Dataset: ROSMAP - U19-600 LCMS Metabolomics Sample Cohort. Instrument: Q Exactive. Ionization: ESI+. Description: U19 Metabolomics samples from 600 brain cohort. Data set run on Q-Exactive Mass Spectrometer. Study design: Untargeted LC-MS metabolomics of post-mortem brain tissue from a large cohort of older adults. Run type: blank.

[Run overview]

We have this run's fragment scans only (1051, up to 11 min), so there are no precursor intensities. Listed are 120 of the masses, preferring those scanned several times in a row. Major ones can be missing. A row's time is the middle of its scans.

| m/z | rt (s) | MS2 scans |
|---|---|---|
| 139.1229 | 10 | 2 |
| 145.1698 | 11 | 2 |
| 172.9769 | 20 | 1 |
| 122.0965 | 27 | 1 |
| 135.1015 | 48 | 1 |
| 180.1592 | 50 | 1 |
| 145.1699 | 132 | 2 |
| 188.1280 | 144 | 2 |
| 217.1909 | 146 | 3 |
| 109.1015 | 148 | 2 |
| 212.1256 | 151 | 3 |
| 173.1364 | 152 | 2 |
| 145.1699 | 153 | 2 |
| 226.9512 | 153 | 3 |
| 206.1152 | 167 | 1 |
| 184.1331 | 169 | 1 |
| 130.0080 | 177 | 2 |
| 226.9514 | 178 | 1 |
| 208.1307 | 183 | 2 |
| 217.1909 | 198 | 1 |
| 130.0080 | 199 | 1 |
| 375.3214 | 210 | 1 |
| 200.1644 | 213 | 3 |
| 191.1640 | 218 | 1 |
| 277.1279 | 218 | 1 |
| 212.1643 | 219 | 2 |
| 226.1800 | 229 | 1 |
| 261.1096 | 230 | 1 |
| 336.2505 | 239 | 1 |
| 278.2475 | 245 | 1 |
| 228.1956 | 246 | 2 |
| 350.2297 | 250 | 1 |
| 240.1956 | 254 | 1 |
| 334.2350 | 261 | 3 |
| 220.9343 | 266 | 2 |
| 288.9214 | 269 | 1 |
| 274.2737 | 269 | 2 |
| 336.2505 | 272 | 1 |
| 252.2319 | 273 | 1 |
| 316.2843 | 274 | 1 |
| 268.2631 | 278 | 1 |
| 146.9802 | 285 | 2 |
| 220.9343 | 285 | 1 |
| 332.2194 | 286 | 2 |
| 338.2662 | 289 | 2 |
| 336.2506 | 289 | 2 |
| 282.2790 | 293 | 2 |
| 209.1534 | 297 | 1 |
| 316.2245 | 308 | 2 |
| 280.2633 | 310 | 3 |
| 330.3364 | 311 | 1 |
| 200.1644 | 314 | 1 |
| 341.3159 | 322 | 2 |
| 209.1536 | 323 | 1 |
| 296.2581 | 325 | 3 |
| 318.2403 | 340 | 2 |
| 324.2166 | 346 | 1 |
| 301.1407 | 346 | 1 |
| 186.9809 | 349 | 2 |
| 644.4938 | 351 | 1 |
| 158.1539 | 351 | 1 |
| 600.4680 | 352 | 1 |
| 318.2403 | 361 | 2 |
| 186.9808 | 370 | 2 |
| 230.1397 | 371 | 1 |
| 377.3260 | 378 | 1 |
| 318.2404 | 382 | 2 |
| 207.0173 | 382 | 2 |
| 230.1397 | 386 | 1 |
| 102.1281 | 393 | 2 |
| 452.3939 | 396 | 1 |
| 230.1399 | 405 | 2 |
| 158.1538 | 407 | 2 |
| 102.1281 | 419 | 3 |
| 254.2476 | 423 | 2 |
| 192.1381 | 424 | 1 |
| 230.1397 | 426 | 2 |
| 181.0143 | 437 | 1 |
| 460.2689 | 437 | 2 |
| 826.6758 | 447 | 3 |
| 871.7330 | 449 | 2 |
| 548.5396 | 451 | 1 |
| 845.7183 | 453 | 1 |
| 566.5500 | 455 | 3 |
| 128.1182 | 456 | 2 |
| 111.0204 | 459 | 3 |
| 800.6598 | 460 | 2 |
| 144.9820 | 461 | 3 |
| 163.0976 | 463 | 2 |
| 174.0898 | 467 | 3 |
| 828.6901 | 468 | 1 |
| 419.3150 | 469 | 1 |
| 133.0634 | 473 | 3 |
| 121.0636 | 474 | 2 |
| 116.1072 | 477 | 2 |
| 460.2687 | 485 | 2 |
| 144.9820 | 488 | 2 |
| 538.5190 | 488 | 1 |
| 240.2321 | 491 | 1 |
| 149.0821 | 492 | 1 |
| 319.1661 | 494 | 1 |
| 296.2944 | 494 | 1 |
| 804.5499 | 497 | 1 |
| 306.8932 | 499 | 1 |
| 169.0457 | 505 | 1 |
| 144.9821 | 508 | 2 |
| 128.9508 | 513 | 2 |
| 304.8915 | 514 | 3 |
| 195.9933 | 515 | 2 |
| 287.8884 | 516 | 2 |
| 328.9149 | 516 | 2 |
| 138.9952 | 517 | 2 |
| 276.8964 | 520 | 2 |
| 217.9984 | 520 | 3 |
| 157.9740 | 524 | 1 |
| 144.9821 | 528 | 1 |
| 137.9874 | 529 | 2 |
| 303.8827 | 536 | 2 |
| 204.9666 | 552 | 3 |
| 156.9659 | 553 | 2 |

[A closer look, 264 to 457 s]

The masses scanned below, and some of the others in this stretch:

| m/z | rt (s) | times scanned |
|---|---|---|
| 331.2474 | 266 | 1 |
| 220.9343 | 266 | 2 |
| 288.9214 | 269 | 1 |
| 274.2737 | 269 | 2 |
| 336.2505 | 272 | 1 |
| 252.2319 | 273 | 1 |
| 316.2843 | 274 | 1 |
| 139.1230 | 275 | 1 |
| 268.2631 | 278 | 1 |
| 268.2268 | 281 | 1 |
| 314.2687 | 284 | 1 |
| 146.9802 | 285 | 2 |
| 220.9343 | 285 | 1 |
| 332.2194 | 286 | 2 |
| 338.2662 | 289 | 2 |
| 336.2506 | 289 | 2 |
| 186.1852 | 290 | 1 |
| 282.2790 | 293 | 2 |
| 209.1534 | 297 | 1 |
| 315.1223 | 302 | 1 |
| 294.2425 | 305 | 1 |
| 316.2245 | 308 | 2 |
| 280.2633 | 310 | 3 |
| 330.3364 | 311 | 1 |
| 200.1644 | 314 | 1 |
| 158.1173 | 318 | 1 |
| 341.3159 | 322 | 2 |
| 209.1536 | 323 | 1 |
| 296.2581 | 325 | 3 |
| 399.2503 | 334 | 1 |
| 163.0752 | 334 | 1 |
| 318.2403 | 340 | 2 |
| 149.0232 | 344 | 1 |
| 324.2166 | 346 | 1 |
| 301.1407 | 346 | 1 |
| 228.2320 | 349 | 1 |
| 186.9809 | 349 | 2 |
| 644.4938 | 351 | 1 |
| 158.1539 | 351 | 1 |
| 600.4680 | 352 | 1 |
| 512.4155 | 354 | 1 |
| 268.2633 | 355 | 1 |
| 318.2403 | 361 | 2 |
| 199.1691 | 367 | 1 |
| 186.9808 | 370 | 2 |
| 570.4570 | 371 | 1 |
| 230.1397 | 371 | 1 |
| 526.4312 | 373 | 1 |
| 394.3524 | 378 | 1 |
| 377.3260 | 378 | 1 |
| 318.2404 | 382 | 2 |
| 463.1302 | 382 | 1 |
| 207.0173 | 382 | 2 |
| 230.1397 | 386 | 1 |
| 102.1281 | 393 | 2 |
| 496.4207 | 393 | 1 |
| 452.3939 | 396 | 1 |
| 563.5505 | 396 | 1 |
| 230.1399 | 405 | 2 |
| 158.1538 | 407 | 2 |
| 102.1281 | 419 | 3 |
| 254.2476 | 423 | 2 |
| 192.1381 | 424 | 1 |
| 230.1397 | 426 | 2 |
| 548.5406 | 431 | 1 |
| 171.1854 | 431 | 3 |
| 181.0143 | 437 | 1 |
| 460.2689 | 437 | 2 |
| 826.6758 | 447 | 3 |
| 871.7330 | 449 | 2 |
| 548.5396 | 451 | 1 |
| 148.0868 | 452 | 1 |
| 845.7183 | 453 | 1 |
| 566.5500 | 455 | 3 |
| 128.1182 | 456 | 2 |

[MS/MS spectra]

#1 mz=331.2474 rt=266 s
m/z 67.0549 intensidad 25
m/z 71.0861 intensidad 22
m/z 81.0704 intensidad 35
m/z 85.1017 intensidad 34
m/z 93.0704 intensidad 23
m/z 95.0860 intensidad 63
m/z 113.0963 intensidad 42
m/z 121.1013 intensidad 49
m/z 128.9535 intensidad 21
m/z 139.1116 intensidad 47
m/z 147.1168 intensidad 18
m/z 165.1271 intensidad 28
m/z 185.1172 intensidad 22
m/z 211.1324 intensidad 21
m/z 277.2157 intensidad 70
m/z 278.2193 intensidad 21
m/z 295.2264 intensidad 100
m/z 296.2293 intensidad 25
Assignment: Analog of FA 18:1;O2; mass difference +15.9949, +O. 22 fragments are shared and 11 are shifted. Formula C18H34O5, [M+H]+. Most simply an extra oxygen (hydroxylated or oxidized form), position undetermined. The link is tentative.
Peak formulas, by exact mass: 67.0549 C5H7+; 71.0861 C5H11+; 81.0704 C6H9+; 85.1017 C6H13+; 93.0704 C7H9+; 95.0860 C7H11+; 113.0963 C7H13O+; 121.1013 C9H13+; 139.1116 C9H15O+; 147.1168 C11H15+; 165.1271 C11H17O+; 277.2157 C18H29O2+ loss of 3 H2O; 295.2264 C18H31O3+ loss of 2 H2O

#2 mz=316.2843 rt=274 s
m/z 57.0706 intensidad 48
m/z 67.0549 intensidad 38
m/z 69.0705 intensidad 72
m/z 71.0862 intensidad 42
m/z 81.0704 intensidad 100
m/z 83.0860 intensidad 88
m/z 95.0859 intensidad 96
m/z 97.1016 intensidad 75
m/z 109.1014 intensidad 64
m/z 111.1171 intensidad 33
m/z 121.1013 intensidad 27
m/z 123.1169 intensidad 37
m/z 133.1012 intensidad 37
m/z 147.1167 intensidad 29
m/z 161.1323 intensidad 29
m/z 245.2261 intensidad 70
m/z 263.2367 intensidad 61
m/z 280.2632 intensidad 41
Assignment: Ion formula C18H38NO3+; adduct and structure open. (p = 1.00).
Peak formulas, by exact mass: 57.0706 C4H9+; 67.0549 C5H7+; 69.0705 C5H9+; 71.0862 C5H11+; 81.0704 C6H9+; 83.0860 C6H11+; 95.0859 C7H11+; 97.1016 C7H13+; 109.1014 C8H13+; 111.1171 C8H15+; 121.1013 C9H13+; 123.1169 C9H15+; 133.1012 C10H13+; 147.1167 C11H15+; 161.1323 C12H17+; 245.2261 C18H29+; 263.2367 C18H31O+ loss of 2 H2O + NH3; 280.2632 C18H34NO+ loss of 2 H2O

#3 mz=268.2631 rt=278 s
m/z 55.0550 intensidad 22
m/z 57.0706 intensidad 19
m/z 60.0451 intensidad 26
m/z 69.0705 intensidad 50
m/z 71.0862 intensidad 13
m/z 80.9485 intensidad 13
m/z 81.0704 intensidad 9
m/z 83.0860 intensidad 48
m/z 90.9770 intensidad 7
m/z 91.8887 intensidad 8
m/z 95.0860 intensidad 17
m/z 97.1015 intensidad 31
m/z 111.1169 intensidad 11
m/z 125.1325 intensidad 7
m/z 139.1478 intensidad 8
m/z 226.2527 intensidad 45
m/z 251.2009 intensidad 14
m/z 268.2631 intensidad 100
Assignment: Ion formula C17H34NO+; adduct and structure open. (p = 0.99).
Peak formulas, by exact mass: 55.0550 C4H7+; 57.0706 C4H9+; 60.0451 C2H6NO+; 69.0705 C5H9+; 71.0862 C5H11+; 81.0704 C6H9+; 83.0860 C6H11+; 95.0860 C7H11+; 97.1015 C7H13+; 111.1169 C8H15+; 125.1325 C9H17+; 139.1478 C10H19+; 226.2527 C15H32N+ loss of C2H2O; 268.2631 C17H34NO+ precursor

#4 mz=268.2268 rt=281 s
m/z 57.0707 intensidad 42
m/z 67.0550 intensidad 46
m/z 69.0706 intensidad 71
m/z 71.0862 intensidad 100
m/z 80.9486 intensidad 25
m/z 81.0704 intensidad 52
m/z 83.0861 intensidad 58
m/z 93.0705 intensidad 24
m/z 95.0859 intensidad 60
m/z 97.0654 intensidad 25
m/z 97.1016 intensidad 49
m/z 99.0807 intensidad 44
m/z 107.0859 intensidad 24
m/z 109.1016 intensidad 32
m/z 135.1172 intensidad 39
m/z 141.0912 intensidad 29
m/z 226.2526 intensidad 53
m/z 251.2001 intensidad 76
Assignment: Ion formula C16H30NO2+; adduct and structure open. (p = 0.96).
Peak formulas, by exact mass: 57.0707 C4H9+; 67.0550 C5H7+; 69.0706 C5H9+; 71.0862 C5H11+; 81.0704 C6H9+; 83.0861 C6H11+; 93.0705 C7H9+; 95.0859 C7H11+; 97.0654 C6H9O+; 97.1016 C7H13+; 99.0807 C6H11O+; 107.0859 C8H11+; 109.1016 C8H13+; 135.1172 C10H15+; 141.0912 C8H13O2+; 251.2001 C16H27O2+ loss of NH3

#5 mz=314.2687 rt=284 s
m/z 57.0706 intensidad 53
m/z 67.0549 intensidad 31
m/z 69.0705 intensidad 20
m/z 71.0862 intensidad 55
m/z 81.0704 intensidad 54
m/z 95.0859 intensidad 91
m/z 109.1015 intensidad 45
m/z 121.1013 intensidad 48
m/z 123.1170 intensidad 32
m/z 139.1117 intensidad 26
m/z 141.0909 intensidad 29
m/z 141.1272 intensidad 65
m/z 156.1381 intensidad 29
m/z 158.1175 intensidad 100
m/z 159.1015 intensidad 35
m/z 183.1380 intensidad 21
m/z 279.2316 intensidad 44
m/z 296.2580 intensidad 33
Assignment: Ion formula C18H36NO3+; adduct and structure open. (p = 1.00).
Peak formulas, by exact mass: 57.0706 C4H9+; 67.0549 C5H7+; 69.0705 C5H9+; 71.0862 C5H11+; 81.0704 C6H9+; 95.0859 C7H11+; 109.1015 C8H13+; 121.1013 C9H13+; 123.1170 C9H15+; 139.1117 C9H15O+; 141.0909 C8H13O2+; 141.1272 C9H17O+; 156.1381 C9H18NO+; 158.1175 C8H16NO2+; 159.1015 C8H15O3+; 183.1380 C11H19O2+; 279.2316 C18H31O2+ loss of H2O + NH3; 296.2580 C18H34NO2+ loss of H2O

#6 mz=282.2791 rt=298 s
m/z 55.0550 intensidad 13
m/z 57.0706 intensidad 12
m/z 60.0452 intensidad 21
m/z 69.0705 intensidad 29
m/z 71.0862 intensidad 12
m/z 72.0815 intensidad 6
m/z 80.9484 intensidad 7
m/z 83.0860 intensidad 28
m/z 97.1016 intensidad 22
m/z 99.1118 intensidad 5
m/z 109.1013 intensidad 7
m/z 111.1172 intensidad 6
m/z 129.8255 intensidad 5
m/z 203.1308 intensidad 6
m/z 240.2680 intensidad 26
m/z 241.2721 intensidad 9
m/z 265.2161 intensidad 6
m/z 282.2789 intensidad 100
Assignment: Ion formula C18H36NO+; adduct and structure open. (p = 1.00).
Structure candidates, most likely first: 26% N-[(E)-hexadec-2-enyl]acetamide, CCCCCCCCCCCCCC=CCNC(C)=O as [M+H]+; 8% N-[(2S,3R)-3-hydroxyhexadecan-2-yl]acetamide, CCCCCCCCCCCCCC(O)C(C)NC(C)=O as [M+H-H2O]+; 66% other
Peak formulas, by exact mass: 55.0550 C4H7+; 57.0706 C4H9+; 60.0452 C2H6NO+; 69.0705 C5H9+; 71.0862 C5H11+; 72.0815 C4H10N+; 83.0860 C6H11+; 97.1016 C7H13+; 109.1013 C8H13+; 111.1172 C8H15+; 282.2789 C18H36NO+ precursor

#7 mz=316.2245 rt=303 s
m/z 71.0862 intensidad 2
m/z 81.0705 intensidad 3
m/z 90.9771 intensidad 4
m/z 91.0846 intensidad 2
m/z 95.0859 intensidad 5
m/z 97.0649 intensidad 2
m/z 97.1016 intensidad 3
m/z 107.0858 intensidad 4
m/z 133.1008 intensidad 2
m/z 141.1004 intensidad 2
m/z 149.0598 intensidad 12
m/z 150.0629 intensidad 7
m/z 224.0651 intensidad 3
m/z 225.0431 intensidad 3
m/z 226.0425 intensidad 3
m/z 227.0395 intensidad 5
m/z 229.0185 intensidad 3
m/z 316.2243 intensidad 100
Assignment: Ion formula C18H31NNaO2+; adduct and structure open. This ion alone may not settle the call. (p = 0.98).
Peak formulas, by exact mass: 71.0862 C5H11+; 81.0705 C6H9+; 95.0859 C7H11+; 97.0649 C6H9O+; 97.1016 C7H13+; 107.0858 C8H11+; 133.1008 C10H13+; 149.0598 C9H9O2+; 316.2243 C18H31NNaO2+ precursor

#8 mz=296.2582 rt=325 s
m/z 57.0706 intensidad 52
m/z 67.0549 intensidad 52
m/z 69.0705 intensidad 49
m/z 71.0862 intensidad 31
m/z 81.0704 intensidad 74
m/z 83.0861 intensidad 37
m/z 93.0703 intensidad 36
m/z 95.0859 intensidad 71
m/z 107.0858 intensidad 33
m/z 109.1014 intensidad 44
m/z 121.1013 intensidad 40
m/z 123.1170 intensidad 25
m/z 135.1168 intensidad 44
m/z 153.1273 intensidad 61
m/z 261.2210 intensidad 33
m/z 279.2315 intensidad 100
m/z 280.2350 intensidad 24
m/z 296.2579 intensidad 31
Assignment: Ion formula C18H34NO2+; adduct and structure open. (p = 1.00).
Peak formulas, by exact mass: 57.0706 C4H9+; 67.0549 C5H7+; 69.0705 C5H9+; 71.0862 C5H11+; 81.0704 C6H9+; 83.0861 C6H11+; 93.0703 C7H9+; 95.0859 C7H11+; 107.0858 C8H11+; 109.1014 C8H13+; 121.1013 C9H13+; 123.1170 C9H15+; 135.1168 C10H15+; 153.1273 C10H17O+; 261.2210 C18H29O+ loss of H2O + NH3; 279.2315 C18H31O2+ loss of NH3; 296.2579 C18H34NO2+ precursor

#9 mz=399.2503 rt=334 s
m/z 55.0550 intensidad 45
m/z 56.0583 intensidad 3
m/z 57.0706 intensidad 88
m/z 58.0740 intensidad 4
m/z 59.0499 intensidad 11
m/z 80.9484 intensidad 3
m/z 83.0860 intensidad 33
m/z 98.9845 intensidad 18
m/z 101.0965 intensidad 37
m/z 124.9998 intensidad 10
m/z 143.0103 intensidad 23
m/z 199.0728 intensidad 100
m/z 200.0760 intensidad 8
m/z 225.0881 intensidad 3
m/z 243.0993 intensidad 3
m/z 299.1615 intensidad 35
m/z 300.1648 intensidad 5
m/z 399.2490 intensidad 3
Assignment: [M+H]+ of C18H39O7P: Tri(butoxyethyl)phosphate, CCCCOCCOP(=O)(OCCOCCCC)OCCOCCCC. (p = 0.97). Class: Organic phosphoric acids and derivatives.
Structure candidates for C18H39O7P [M+H]+, most likely first: 97% Tri(butoxyethyl)phosphate, CCCCOCCOP(=O)(OCCOCCCC)OCCOCCCC; 3% other
Peak formulas, by exact mass: 55.0550 C4H7+; 57.0706 C4H9+; 59.0499 C3H7O+; 83.0860 C6H11+; 98.9845 H4O4P+; 101.0965 C6H13O+; 124.9998 C2H6O4P+; 143.0103 C2H8O5P+; 199.0728 C6H16O5P+; 299.1615 C12H28O6P+; 399.2490 C18H40O7P+ precursor

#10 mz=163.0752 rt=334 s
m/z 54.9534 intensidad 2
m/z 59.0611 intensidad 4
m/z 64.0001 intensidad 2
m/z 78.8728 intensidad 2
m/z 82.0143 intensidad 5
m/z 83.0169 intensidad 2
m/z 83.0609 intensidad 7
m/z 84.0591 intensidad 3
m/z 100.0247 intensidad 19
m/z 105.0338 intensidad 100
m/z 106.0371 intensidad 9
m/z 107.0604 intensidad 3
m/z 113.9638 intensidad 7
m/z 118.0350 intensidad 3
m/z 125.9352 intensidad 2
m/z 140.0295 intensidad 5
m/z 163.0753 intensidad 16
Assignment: Ion formula C10H11O2+; adduct and structure open. (p = 0.99).
Structure candidates, most likely first: 41% Benzoylacetone, CC(=O)CC(=O)c1ccccc1 as [M+H]+; 6% Allyl benzoate, C=CCOC(=O)c1ccccc1 as [M+H]+; 3% 3-hydroxypropyl benzoate, O=C(OCCCO)c1ccccc1 as [M+H-H2O]+; 50% other
Peak formulas, by exact mass: 105.0338 C7H5O+ loss of C3H6O; 163.0753 C10H11O2+ precursor

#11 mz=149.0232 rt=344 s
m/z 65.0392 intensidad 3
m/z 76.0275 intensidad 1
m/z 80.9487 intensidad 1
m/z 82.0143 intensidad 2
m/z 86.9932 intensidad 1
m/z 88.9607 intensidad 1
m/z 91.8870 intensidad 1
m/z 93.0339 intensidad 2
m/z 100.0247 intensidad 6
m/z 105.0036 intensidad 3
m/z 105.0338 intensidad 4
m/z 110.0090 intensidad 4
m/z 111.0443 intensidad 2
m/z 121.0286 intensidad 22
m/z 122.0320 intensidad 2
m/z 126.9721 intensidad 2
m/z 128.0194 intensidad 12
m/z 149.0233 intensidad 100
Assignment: Ion formula C8H5O3+; adduct and structure open. May be an in-source fragment. (p = 1.00).
Peak formulas, by exact mass: 65.0392 C5H5+ loss of C3O3; 93.0339 C6H5O+ loss of C2O2; 105.0338 C7H5O+ loss of CO2; 121.0286 C7H5O2+ loss of CO; 149.0233 C8H5O3+ precursor

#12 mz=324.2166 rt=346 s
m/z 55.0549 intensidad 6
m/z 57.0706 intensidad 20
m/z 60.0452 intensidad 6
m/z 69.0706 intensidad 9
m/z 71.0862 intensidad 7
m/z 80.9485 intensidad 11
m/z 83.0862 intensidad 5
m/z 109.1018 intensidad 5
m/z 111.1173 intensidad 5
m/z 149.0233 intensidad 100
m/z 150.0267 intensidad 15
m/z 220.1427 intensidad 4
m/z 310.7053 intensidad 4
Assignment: Ion C18H30NO4+, likely [M+NH4]+ of C18H26O4; structure open. (p = 0.90). Class: Benzene and substituted derivatives.
Peak formulas, by exact mass: 55.0549 C4H7+; 57.0706 C4H9+; 69.0706 C5H9+; 71.0862 C5H11+; 83.0862 C6H11+; 109.1018 C8H13+; 111.1173 C8H15+; 149.0233 C8H5O3+

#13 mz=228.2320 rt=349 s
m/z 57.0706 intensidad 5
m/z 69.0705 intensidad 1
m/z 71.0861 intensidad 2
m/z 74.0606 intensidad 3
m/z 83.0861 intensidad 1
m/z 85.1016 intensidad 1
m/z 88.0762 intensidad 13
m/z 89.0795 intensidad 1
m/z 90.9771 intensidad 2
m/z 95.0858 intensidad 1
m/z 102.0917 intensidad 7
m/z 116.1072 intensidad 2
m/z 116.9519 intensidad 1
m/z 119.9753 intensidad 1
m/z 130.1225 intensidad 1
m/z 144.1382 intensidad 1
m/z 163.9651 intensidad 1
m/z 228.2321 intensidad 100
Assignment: [M+H]+ of C14H29NO: Tetradecanamide, CCCCCCCCCCCCCC(N)=O, or an isomer much like it. (p = 0.91). Class: Fatty Acyls.
Peak formulas, by exact mass: 57.0706 C4H9+; 69.0705 C5H9+; 71.0861 C5H11+; 74.0606 C3H8NO+; 83.0861 C6H11+; 85.1016 C6H13+; 88.0762 C4H10NO+; 95.0858 C7H11+; 102.0917 C5H12NO+; 116.1072 C6H14NO+; 130.1225 C7H16NO+ loss of C7H14; 144.1382 C8H18NO+ loss of C6H12; 228.2321 C14H30NO+ precursor

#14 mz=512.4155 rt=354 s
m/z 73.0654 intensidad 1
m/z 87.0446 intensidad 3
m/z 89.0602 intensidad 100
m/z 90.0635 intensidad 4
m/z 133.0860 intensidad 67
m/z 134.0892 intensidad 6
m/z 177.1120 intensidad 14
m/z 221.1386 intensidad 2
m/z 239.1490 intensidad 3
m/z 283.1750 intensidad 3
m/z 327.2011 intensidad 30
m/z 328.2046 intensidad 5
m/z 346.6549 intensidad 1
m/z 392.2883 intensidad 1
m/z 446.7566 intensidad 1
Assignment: Ion C26H58NO8+, likely [M+NH4]+ of C26H54O8; structure open. (p = 0.96). Class: Organooxygen compounds.
Peak formulas, by exact mass: 89.0602 C4H9O2+; 133.0860 C6H13O3+; 177.1120 C8H17O4+; 327.2011 C14H31O8+

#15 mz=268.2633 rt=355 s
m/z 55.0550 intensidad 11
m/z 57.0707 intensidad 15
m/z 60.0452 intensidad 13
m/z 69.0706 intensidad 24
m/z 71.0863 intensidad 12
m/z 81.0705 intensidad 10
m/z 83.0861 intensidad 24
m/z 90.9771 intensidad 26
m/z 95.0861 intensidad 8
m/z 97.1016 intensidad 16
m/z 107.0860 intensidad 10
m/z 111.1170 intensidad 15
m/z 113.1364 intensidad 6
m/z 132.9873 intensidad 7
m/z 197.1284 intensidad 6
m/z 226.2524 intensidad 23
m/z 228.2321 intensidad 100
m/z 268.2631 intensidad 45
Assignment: Ion formula C17H34NO+; adduct and structure open. (p = 0.99).
Peak formulas, by exact mass: 55.0550 C4H7+; 57.0707 C4H9+; 60.0452 C2H6NO+; 69.0706 C5H9+; 71.0863 C5H11+; 81.0705 C6H9+; 83.0861 C6H11+; 95.0861 C7H11+; 97.1016 C7H13+; 107.0860 C8H11+; 111.1170 C8H15+; 226.2524 C15H32N+ loss of C2H2O; 228.2321 C14H30NO+ loss of C3H4; 268.2631 C17H34NO+ precursor

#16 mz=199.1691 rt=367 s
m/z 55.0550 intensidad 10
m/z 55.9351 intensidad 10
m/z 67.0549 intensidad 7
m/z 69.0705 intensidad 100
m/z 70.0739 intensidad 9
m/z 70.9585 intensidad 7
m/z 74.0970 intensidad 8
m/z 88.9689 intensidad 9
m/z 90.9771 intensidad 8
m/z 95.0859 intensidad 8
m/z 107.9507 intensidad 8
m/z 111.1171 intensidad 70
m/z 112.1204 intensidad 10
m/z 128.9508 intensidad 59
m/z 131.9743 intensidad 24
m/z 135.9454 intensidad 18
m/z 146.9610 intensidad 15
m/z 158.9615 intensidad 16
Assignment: Ion C12H23O2+, likely [M+H]+ of C12H22O2; structure open. (p = 0.98).
Peak formulas, by exact mass: 55.0550 C4H7+; 67.0549 C5H7+; 69.0705 C5H9+; 95.0859 C7H11+; 111.1171 C8H15+ loss of C4H8O2

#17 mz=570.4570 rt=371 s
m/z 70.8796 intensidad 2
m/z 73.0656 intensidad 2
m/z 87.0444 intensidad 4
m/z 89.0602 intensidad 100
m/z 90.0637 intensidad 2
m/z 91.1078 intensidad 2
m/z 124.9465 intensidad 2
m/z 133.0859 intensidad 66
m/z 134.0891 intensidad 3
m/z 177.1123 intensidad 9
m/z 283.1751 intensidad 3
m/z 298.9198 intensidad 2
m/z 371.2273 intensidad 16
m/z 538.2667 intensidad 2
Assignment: Ion C29H64NO9+, likely [M+NH4]+ of C29H60O9; structure open. (p = 0.96). Class: Organooxygen compounds.
Structure candidates for C29H60O9 [M+NH4]+, most likely first: 26% CCCCCCCCCCCC(C)OCCOCCOCCOCCOCCOCCOCCOCCO; 14% CCCCCCCCCCCCCOCCOCCOCCOCCOCCOCCOCCOCCO; 4% CCCCCCCCCCC(CC)OCCOCCOCCOCCOCCOCCOCCOCCO (in silico); 3% CCCCCCC(CCCCCC)OCCOCCOCCOCCOCCOCCOCCOCCO (in silico); 53% other
Peak formulas, by exact mass: 87.0444 C4H7O2+; 89.0602 C4H9O2+; 133.0859 C6H13O3+; 177.1123 C8H17O4+; 371.2273 C16H35O9+

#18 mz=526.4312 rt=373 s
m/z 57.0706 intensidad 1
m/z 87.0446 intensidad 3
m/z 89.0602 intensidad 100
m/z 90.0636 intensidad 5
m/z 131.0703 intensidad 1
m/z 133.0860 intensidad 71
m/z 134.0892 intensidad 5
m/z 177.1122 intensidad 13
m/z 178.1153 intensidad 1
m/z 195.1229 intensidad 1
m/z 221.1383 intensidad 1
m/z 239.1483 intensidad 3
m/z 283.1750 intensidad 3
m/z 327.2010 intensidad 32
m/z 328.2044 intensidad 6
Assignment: Ion C27H60NO8+, likely [M+NH4]+ of C27H56O8; structure open. (p = 0.99). Class: Organooxygen compounds.
Structure candidates for C27H56O8 [M+NH4]+, most likely first: 19% CCCCCCCCCCCCCOCCOCCOCCOCCOCCOCCOCCO; 10% CCCCCCCCCCCC(C)OCCOCCOCCOCCOCCOCCOCCO (in silico); 71% other
Peak formulas, by exact mass: 327.2010 C14H31O8+

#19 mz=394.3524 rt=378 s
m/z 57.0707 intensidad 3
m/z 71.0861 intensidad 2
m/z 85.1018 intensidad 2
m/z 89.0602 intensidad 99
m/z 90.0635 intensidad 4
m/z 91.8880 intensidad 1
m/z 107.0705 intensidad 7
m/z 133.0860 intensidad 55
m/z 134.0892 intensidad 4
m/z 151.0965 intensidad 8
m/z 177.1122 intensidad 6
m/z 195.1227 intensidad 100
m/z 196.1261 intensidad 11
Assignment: Ion C21H48NO5+, likely [M+NH4]+ of C21H44O5; structure open. (p = 0.98). Class: Organooxygen compounds.
Structure candidates for C21H44O5 [M+NH4]+, most likely first: 13% 2-[2-[2-(2-tridecoxyethoxy)ethoxy]ethoxy]ethanol, CCCCCCCCCCCCCOCCOCCOCCOCCO; 6% 2-[2-[2-(2-tridecan-7-yloxyethoxy)ethoxy]ethoxy]ethanol, CCCCCCC(CCCCCC)OCCOCCOCCOCCO; 4% CCCCCCCCCCCC(C)OCCOCCOCCOCCO (in silico); 77% other
Peak formulas, by exact mass: 107.0705 C4H11O3+; 151.0965 C6H15O4+; 195.1227 C8H19O5+

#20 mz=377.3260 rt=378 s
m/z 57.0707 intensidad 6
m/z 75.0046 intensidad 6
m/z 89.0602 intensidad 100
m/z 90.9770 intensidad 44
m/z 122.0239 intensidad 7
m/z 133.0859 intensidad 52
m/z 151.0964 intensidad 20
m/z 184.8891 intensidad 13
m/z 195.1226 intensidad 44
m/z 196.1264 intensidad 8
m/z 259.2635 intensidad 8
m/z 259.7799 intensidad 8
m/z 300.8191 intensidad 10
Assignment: Appears at about the same time as scan 19, and the two masses fit one molecule, C21H44O5, as [M+NH4]+ there and [M+H]+ here. So this ion is probably C21H45O5+.
Structure candidates for C21H44O5 [M+H]+, most likely first: 46% 2-[2-[2-(2-tridecoxyethoxy)ethoxy]ethoxy]ethanol, CCCCCCCCCCCCCOCCOCCOCCOCCO; 3% 2-[2-[2-[2-(11-methyldodecoxy)ethoxy]ethoxy]ethoxy]ethanol, CC(C)CCCCCCCCCCOCCOCCOCCOCCO; 51% other
Peak formulas, by exact mass: 57.0707 C4H9+; 151.0964 C6H15O4+; 195.1226 C8H19O5+; 259.2635 C16H35O2+

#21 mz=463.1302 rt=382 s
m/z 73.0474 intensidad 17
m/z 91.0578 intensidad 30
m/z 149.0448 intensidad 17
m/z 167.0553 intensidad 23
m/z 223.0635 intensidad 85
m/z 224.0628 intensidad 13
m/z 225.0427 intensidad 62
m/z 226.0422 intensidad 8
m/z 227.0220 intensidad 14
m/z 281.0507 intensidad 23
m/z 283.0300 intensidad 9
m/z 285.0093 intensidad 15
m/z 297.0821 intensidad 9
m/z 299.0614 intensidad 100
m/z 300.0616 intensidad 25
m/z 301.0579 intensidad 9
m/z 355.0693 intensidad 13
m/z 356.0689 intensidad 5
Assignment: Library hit: c1(OC(F)(F)F)ccc(N2CC(C)N(S(=O)(=O)c3cccc4c3CC(C(=O)O)C4)C(C)C2)cc1; C23H25F3N2O5S; [M+H-2H2O]+.
Peak formulas, by exact mass: 91.0578 C4H11S+; 281.0507 C16H11NO2S+•; 297.0821 C20H10FN2+; 299.0614 C16H13NO3S+•; 355.0693 C19H10F3N2O2+

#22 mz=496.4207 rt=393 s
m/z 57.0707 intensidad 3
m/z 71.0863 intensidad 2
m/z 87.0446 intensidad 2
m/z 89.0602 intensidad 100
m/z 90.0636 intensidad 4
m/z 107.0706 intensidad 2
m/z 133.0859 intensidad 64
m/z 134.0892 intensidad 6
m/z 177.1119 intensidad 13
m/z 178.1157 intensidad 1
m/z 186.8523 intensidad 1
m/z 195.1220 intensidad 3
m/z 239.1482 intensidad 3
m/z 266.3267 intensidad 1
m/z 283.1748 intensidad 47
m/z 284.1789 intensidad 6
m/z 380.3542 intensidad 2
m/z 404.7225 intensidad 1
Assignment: Ion C26H58NO7+, likely [M+NH4]+ of C26H54O7; structure open. (p = 0.91). Class: Organooxygen compounds.
Peak formulas, by exact mass: 283.1748 C12H27O7+

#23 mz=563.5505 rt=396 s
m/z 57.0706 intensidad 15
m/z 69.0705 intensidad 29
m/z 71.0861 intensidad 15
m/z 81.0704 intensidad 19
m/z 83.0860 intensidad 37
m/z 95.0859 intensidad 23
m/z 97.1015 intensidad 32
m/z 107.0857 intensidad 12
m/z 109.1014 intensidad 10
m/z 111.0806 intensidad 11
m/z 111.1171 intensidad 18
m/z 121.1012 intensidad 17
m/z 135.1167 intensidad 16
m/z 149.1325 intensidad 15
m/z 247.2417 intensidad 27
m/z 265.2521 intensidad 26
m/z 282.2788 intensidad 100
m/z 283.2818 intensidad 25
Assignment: Ion formula C36H71N2O2+; adduct and structure open. (p = 1.00). Class: Fatty Acyls.
Peak formulas, by exact mass: 57.0706 C4H9+; 69.0705 C5H9+; 71.0861 C5H11+; 81.0704 C6H9+; 83.0860 C6H11+; 95.0859 C7H11+; 97.1015 C7H13+; 107.0857 C8H11+; 109.1014 C8H13+; 111.0806 C7H11O+; 111.1171 C8H15+; 121.1012 C9H13+; 135.1167 C10H15+; 149.1325 C11H17+; 247.2417 C18H31+; 265.2521 C18H33O+; 282.2788 C18H36NO+

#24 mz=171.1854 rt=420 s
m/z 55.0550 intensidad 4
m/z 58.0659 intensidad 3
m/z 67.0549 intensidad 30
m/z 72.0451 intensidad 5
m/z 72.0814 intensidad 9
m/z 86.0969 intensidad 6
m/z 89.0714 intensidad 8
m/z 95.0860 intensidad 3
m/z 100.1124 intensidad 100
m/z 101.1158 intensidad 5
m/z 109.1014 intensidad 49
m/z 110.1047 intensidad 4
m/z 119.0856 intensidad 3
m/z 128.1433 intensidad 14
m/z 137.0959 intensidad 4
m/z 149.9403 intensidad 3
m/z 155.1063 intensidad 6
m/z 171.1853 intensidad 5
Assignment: Ion C10H23N2+, likely [M+H]+ of C10H22N2; structure open. (p = 0.90).
Peak formulas, by exact mass: 67.0549 C5H7+; 72.0814 C4H10N+ loss of C6H13N; 86.0969 C5H12N+ loss of C5H11N; 100.1124 C6H14N+ loss of C4H9N; 128.1433 C8H18N+ loss of C2H5N; 171.1853 C10H23N2+ precursor

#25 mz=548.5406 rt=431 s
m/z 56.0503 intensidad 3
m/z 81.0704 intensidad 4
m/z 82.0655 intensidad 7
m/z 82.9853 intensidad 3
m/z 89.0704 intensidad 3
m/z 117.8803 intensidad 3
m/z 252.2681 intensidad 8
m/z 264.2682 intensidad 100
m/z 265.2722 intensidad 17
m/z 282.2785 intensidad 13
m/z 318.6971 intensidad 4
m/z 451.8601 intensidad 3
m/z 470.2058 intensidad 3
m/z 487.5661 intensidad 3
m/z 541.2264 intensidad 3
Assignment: Fragments are those of a ceramide. Mass fits Cer 18:1;O2/18:0, C36H71NO3, as [M+H-H2O]+.
Peak formulas, by exact mass: 81.0704 C6H9+; 82.0655 C5H8N+; 252.2681 C17H34N+; 264.2682 C18H34N+

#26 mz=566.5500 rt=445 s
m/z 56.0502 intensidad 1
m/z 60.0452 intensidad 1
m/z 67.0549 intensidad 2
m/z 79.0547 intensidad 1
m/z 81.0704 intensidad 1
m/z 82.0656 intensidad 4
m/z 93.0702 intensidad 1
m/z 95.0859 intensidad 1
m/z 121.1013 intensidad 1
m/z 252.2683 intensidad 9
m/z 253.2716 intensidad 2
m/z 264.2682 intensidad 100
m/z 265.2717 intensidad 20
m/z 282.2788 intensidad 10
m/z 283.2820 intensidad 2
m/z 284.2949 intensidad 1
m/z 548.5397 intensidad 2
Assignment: Cer 18:1;O2/18:0, C36H71NO3, [M+H]+; ceramide by its class-specific fragments.
Peak formulas, by exact mass: 82.0656 C5H8N+; 252.2683 C17H34N+; 264.2682 C18H34N+; 282.2788 C18H36NO+

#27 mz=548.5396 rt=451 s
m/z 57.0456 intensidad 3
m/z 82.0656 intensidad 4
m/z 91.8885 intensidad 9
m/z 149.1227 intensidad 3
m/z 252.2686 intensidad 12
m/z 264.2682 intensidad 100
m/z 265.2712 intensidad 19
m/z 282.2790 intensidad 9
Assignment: Lipid: Cer 18:1;O2/18:0 (C36H71NO3, [M+H-H2O]+).
Peak formulas, by exact mass: 82.0656 C5H8N+; 252.2686 C17H34N+; 264.2682 C18H34N+; 282.2790 C18H36NO+

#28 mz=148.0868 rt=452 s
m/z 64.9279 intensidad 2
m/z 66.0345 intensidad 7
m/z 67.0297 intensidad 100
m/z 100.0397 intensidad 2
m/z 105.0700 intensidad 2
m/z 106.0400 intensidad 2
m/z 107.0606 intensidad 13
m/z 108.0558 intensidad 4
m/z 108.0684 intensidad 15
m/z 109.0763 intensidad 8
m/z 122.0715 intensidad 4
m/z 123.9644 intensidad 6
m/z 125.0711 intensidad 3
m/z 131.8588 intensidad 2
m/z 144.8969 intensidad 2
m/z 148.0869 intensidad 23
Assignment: Ion formula C8H10N3+; adduct and structure open. (p = 1.00).
Structure candidates for C8H9N3 [M+H]+, most likely first: 19% 5,7-dimethylimidazo[1,2-a]pyrimidine, Cc1cc(C)n2ccnc2n1; 81% other
Peak formulas, by exact mass: 66.0345 C4H4N+ loss of C4H6N2; 67.0297 C3H3N2+ loss of C5H7N; 107.0606 C6H7N2+ loss of C2H3N; 108.0684 C6H8N2+•; 109.0763 C6H9N2+ loss of C2HN; 122.0715 C6H8N3+ loss of C2H2; 148.0869 C8H10N3+ precursor

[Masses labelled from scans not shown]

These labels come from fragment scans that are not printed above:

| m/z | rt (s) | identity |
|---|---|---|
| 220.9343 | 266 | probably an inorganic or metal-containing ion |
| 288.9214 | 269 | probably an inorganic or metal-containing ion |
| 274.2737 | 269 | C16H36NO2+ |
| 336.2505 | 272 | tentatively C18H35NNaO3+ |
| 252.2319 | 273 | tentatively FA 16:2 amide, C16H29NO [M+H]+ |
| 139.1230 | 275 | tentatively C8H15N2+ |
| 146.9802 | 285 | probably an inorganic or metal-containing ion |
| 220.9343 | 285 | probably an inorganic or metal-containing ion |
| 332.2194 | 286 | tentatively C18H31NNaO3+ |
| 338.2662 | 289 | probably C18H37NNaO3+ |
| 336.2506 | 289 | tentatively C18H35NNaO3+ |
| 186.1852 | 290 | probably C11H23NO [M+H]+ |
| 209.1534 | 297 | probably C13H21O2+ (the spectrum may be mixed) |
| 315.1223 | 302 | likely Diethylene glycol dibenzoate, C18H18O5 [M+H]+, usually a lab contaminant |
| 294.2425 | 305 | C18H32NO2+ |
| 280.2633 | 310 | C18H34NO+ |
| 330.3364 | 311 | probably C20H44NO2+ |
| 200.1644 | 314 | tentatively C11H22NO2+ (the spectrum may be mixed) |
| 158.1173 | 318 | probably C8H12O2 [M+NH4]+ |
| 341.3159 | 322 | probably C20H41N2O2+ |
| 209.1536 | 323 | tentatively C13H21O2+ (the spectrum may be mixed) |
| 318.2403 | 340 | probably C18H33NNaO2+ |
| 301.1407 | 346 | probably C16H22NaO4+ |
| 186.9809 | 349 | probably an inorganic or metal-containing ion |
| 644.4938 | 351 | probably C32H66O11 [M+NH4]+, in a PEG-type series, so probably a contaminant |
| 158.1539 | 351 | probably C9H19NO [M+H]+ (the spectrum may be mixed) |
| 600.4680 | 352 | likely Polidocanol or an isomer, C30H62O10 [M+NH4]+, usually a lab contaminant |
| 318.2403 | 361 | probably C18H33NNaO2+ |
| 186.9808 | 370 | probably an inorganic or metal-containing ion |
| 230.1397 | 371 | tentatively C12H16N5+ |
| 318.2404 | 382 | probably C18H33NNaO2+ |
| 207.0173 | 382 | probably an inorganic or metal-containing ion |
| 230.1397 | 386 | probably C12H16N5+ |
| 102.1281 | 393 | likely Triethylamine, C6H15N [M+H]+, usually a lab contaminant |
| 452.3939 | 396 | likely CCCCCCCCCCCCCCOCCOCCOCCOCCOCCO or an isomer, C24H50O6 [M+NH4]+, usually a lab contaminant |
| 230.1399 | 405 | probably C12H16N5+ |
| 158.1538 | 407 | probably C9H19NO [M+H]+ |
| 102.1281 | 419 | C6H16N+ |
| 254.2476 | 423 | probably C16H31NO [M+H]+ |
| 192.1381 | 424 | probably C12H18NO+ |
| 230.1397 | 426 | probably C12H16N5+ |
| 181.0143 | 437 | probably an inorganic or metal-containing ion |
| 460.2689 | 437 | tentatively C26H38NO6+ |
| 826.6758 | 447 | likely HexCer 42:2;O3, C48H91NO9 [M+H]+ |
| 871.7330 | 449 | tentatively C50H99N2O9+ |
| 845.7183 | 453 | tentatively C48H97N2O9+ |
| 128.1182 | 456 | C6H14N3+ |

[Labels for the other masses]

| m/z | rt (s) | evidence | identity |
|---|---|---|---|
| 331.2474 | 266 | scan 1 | probably C18H34O5 [M+H]+ |
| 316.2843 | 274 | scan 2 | C18H38NO3+ |
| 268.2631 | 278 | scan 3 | C17H34NO+ |
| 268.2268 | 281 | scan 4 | C16H30NO2+ |
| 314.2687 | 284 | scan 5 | C18H36NO3+ |
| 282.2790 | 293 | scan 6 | C18H36NO+ |
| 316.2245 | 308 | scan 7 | probably C18H31NNaO2+ |
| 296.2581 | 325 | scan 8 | C18H34NO2+ |
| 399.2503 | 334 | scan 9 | Tri(butoxyethyl)phosphate, C18H39O7P [M+H]+, usually a lab contaminant |
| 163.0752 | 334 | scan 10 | C10H11O2+ |
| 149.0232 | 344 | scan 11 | C8H5O3+ |
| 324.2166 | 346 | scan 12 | probably C18H26O4 [M+NH4]+ |
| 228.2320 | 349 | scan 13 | Tetradecanamide or an isomer, C14H29NO [M+H]+, usually a lab contaminant |
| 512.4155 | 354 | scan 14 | probably C26H54O8 [M+NH4]+, in a PEG-type series, so probably a contaminant |
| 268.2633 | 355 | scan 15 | C17H34NO+ |
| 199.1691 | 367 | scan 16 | probably C12H22O2 [M+H]+ |
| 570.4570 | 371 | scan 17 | probably C29H60O9 [M+NH4]+, in a PEG-type series, so probably a contaminant |
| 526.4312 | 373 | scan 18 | probably C27H56O8 [M+NH4]+, in a PEG-type series, so probably a contaminant |
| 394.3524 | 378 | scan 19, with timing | probably [M+NH4]+ of the molecule that gives 377.3260 (C21H44O5) |
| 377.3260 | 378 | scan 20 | probably C21H44O5 [M+H]+ |
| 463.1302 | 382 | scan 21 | putatively CC1CN(c2ccc(OC(F)(F)F)cc2)CC(C)N1S(=O)(=O)c1cccc2c1CC(C(=O)O)C2, C23H25F3N2O5S [M+H-2H2O]+ |
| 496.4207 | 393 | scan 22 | probably C26H54O7 [M+NH4]+, in a PEG-type series, so probably a contaminant |
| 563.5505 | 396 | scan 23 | C36H71N2O2+ |
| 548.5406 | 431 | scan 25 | Cer 18:1;O2/18:0, C36H71NO3 [M+H-H2O]+ |
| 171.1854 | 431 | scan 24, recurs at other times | probably C10H22N2 [M+H]+ (perhaps background, or a peak's tail) |
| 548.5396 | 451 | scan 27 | Cer 18:1;O2/18:0, C36H71NO3 [M+H-H2O]+ |
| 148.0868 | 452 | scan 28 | C8H10N3+ |
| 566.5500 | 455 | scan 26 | Cer 18:1;O2/18:0, C36H71NO3 [M+H]+ |

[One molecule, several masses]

- At 378 s, 2 masses probably come from one molecule, C21H44O5: 377.3260 [M+H]+ and 394.3524 [M+NH4]+.